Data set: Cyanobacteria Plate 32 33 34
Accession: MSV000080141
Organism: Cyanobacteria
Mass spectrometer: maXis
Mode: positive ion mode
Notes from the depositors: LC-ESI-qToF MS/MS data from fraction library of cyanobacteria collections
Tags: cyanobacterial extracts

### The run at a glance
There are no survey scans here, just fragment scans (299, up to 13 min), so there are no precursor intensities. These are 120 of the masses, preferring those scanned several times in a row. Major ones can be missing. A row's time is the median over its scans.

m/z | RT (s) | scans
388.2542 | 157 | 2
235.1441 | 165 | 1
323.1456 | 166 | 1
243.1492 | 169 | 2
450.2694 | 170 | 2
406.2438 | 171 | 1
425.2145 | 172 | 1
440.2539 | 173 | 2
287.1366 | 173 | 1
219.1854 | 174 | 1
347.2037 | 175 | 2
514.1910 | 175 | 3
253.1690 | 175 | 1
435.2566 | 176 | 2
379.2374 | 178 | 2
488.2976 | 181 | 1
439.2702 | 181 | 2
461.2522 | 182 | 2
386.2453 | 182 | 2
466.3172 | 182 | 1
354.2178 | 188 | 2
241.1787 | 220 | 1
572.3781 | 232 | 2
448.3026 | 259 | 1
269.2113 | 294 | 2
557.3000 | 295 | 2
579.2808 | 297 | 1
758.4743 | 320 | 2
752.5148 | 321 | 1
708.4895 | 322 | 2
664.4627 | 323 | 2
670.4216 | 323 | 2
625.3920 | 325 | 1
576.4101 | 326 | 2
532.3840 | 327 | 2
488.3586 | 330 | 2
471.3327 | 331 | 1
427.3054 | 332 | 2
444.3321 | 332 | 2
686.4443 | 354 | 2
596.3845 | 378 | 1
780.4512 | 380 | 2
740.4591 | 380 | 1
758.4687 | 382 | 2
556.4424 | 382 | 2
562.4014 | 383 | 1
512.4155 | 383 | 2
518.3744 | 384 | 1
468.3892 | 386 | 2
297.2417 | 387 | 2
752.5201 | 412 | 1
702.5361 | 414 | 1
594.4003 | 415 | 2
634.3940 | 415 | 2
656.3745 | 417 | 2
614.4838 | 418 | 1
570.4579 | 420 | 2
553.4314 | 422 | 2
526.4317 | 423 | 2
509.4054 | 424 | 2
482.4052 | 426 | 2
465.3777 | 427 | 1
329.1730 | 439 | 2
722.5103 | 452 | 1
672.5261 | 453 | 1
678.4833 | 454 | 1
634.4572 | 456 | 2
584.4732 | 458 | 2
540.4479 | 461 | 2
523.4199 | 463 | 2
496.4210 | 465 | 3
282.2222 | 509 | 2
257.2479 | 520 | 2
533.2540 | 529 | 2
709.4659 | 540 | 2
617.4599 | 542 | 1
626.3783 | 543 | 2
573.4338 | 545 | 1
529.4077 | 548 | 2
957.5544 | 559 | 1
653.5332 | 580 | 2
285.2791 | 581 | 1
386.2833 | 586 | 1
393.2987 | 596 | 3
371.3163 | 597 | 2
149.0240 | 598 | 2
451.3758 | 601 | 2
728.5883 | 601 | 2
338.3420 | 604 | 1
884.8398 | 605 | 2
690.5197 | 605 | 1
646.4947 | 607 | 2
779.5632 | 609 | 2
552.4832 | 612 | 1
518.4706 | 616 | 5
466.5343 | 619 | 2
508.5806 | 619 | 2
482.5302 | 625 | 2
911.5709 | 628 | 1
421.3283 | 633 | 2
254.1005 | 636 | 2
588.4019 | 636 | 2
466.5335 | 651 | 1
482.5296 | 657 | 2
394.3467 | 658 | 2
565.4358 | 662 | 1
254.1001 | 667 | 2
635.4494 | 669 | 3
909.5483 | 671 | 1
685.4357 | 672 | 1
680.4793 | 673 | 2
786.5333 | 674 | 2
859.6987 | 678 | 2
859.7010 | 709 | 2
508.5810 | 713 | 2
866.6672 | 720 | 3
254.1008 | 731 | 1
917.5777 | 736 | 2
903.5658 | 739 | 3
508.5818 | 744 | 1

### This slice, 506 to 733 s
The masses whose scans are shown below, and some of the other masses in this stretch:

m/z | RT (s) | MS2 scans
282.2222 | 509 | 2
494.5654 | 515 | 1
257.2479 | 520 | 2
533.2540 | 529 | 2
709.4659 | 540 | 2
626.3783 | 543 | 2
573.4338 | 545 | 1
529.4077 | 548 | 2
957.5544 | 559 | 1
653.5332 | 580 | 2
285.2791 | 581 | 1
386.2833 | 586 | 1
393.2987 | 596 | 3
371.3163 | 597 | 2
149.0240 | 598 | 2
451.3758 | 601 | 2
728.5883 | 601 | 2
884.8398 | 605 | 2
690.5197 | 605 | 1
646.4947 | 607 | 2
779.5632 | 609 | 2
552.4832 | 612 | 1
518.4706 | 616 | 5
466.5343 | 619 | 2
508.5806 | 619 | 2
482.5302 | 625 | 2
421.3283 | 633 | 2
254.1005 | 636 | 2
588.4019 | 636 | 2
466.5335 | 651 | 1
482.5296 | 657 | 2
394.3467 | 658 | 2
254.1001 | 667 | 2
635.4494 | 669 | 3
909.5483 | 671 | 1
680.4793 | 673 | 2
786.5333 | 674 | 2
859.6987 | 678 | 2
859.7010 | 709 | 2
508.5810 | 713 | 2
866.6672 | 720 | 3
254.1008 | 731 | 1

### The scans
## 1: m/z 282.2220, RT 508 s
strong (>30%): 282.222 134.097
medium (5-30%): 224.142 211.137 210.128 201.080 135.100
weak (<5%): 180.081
C20H28N+; most likely C20H27N as [M+H]+. No structure assigned. Likely class: Benzene and substituted derivatives. A better scan would help confirm this.
Peak formulas, by exact mass: 134.097: C9H12N+ (loss of C11H16); 210.128: C15H16N+ (loss of C5H12); 282.222: C20H28N+ precursor
Structure candidates for C20H27N [M+H]+, most likely first: N-phenyl-4-(2,4,4-trimethylpentan-2-yl)aniline, CC(C)(C)CC(C)(C)c1ccc(Nc2ccccc2)cc1: 29%; DBDPA, CC(C)(C)c1ccc(Nc2ccc(C(C)(C)C)cc2)cc1: 3%; not listed: 68%

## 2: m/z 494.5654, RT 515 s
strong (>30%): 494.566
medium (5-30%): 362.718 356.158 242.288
Tentative composition C34H72N+.

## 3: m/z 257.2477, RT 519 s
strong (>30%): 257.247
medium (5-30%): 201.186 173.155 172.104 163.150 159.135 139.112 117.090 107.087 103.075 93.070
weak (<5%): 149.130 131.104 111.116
Composition C16H33O2+; not identified further.

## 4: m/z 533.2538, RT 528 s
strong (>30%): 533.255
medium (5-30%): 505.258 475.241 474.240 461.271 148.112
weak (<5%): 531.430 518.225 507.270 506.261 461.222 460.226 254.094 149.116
Tentative composition C33H33N4O3+. A better scan would help confirm this.
Peak formulas, by exact mass: 148.112: C10H14N+; 460.226: C32H30NO2+ (loss of CH3N3O); 461.222: C31H29N2O2+ (loss of C2H4N2O); 461.271: C31H33N4+ (loss of C2O3); 505.258: C32H33N4O2+ (loss of CO); 533.255: C33H33N4O3+ precursor

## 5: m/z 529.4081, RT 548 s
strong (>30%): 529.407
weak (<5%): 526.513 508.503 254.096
Composition C28H58NaO7+; not identified further. This ion alone may not settle the call.

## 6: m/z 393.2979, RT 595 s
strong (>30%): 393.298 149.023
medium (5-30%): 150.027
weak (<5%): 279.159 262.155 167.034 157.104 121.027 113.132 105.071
C22H42NaO4+; most likely C22H42O4 as [M+Na]+. No structure assigned.

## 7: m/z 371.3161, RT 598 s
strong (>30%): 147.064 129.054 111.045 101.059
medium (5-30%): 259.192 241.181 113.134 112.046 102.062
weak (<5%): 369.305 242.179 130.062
Comes out with scan 6, and the two masses fit one molecule, C22H42O4, as [M+Na]+ there and [M+H]+ here. Level 3: C22H42O4 | [M+H]+ | Di(2-ethylhexyl) adipate or isomer | CCCCC(CC)COC(=O)CCCCC(=O)OCC(CC)CCCC.
Peak formulas, by exact mass: 101.059: C5H9O2+; 111.045: C6H7O2+; 129.054: C6H9O3+; 147.064: C6H11O4+; 241.181: C14H25O3+ (loss of C8H18O); 259.192: C14H27O4+ (loss of C8H16)

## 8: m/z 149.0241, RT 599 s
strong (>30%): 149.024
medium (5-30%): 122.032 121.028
Composition C8H5O3+; not identified further.
Peak formulas, by exact mass: 121.028: C7H5O2+ (loss of CO); 149.024: C8H5O3+ precursor

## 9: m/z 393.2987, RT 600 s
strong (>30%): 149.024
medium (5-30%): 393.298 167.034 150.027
Comes out with scan 7, and the two masses fit one molecule, C22H42O4, as [M+H]+ there and [M+Na]+ here. So this ion is probably C22H42NaO4+.

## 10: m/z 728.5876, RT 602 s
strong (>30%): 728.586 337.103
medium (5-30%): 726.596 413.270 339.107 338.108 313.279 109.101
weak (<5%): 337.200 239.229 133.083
C38H82NO11+; most likely C38H78O11 as [M+NH4]+. No structure assigned.

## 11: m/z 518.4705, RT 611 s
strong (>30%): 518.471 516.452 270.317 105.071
Tentative composition C32H65KNO+. This ion alone may not settle the call.

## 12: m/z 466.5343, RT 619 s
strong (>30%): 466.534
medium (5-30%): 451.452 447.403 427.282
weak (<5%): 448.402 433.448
Tentative composition C32H68N+.

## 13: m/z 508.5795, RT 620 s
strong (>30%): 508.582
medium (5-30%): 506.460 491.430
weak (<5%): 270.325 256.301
Composition C35H74N+; not identified further. A better scan would help confirm this.

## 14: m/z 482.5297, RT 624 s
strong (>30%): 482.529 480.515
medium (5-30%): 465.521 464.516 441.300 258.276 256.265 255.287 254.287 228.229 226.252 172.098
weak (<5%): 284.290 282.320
Tentative composition C32H68NO+. A better scan would help confirm this.

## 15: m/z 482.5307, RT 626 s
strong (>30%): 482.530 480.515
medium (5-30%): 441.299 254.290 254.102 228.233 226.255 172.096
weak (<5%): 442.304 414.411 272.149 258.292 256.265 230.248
Tentative composition C32H68NO+. A better scan would help confirm this.

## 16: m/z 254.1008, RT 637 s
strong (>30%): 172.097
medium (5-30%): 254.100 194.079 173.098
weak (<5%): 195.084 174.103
C10H17NNaO5+; most likely C10H17NO5 as [M+Na]+. No structure assigned. Likely class: Carboxylic acids and derivatives.
Peak formulas, by exact mass: 172.097: C8H14NO3+ (loss of C2H3NaO2); 194.079: C8H13NNaO3+ (loss of C2H4O2); 254.100: C10H17NNaO5+ precursor
Structure candidates for C10H17NO5 [M+Na]+, most likely first: 2-[acetyl(2-acetyloxyethyl)amino]ethyl acetate, CC(=O)OCCN(CCOC(C)=O)C(C)=O: 42%; (2-acetamido-3-acetyloxybutyl) acetate, CC(=O)NC(COC(C)=O)C(C)OC(C)=O: 4%; CC(=O)OCC(COC(C)=O)N(C)C(C)=O (in silico): 3%; not listed: 51%

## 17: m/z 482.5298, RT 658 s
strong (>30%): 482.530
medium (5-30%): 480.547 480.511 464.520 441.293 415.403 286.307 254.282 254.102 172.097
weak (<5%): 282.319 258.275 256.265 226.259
Mass differences fit H2O to 464.520. Fragments with one fitting formula: 172.097 C8H14NO3+.

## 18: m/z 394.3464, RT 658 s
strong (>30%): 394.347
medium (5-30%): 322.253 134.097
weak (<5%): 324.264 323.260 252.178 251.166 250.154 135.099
[M+H]+ of C28H43N; best candidate, uncertain: DODPA, CC(C)(C)CC(C)(C)c1ccc(Nc2ccc(C(C)(C)CC(C)(C)C)cc2)cc1.
Peak formulas, by exact mass: 134.097: C9H12N+; 322.253: C23H32N+ (loss of C5H12); 323.260: C23H33N+•; 394.347: C28H44N+ precursor
Structure candidates for C28H43N [M+H]+, most likely first: DODPA, CC(C)(C)CC(C)(C)c1ccc(Nc2ccc(C(C)(C)CC(C)(C)C)cc2)cc1: 70%; CCCCCC(C)(C)c1ccc(Nc2ccc(C(C)(C)CCCCC)cc2)cc1: 12%; CCC(C)(C)C(C)(C)c1ccc(Nc2ccc(C(C)(C)C(C)(C)CC)cc2)cc1: 4%; not listed: 14%

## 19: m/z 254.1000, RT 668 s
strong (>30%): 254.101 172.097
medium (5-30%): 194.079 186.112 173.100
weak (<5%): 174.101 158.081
C10H17NNaO5+; most likely C10H17NO5 as [M+Na]+. No structure assigned.
Peak formulas, by exact mass: 172.097: C8H14NO3+ (loss of C2H3NaO2); 186.112: C9H16NO3+ (loss of CHNaO2); 194.079: C8H13NNaO3+ (loss of C2H4O2); 254.101: C10H17NNaO5+ precursor
Structure candidates for C10H17NO5 [M+Na]+, most likely first: 2-[acetyl(2-acetyloxyethyl)amino]ethyl acetate, CC(=O)OCCN(CCOC(C)=O)C(C)=O: 42%; (2-acetamido-3-acetyloxybutyl) acetate, CC(=O)NC(COC(C)=O)C(C)OC(C)=O: 4%; CC(=O)OCC(COC(C)=O)N(C)C(C)=O (in silico): 3%; not listed: 51%

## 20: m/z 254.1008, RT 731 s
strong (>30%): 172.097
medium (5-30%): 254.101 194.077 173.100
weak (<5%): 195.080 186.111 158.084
C10H17NNaO5+; most likely C10H17NO5 as [M+Na]+. No structure assigned. Likely class: Carboxylic acids and derivatives.
Peak formulas, by exact mass: 172.097: C8H14NO3+ (loss of C2H3NaO2); 254.101: C10H17NNaO5+ precursor
Structure candidates for C10H17NO5 [M+Na]+, most likely first: 2-[acetyl(2-acetyloxyethyl)amino]ethyl acetate, CC(=O)OCCN(CCOC(C)=O)C(C)=O: 42%; (2-acetamido-3-acetyloxybutyl) acetate, CC(=O)NC(COC(C)=O)C(C)OC(C)=O: 4%; CC(=O)OCC(COC(C)=O)N(C)C(C)=O (in silico): 3%; not listed: 51%

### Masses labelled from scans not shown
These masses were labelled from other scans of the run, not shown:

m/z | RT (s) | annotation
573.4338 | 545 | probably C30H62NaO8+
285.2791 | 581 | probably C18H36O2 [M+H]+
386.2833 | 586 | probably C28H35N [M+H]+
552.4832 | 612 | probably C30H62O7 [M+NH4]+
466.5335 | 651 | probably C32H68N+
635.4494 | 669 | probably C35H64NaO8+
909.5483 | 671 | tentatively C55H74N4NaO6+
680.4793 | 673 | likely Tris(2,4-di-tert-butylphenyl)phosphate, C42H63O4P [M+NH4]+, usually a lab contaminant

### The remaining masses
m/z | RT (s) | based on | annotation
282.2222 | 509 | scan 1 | probably C20H27N [M+H]+
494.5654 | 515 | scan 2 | tentatively C34H72N+
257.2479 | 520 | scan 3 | probably C16H33O2+
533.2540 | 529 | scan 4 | tentatively C33H33N4O3+
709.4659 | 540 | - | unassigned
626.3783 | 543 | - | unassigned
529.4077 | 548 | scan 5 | probably C28H58NaO7+
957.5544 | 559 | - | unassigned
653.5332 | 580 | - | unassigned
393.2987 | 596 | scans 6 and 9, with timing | probably [M+Na]+ of the molecule that gives 371.3163 (tentatively Di(2-ethylhexyl) adipate or an isomer), usually a lab contaminant
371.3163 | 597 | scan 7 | tentatively Di(2-ethylhexyl) adipate or an isomer, C22H42O4 [M+H]+, usually a lab contaminant
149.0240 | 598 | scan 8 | C8H5O3+
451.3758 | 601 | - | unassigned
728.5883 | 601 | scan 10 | probably C38H78O11 [M+NH4]+
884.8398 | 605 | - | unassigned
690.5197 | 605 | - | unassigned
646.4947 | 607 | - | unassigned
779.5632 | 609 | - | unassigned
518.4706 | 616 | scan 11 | tentatively C32H65KNO+
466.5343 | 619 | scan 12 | tentatively C32H68N+
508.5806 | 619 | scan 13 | probably C35H74N+
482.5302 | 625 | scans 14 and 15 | tentatively C32H68NO+
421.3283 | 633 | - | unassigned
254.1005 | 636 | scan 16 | probably C10H17NO5 [M+Na]+
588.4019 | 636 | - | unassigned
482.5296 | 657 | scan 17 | unassigned
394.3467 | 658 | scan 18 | tentatively DODPA, C28H43N [M+H]+, usually a lab contaminant
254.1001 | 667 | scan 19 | probably C10H17NO5 [M+Na]+
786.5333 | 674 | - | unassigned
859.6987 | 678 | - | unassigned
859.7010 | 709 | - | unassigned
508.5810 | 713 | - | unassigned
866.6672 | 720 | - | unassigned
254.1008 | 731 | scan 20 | probably C10H17NO5 [M+Na]+

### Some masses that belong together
- At 597 s, 2 masses probably come from one molecule, tentatively Di(2-ethylhexyl) adipate or an isomer (C22H42O4), usually a lab contaminant: 371.3163 [M+H]+ and 393.2987 [M+Na]+.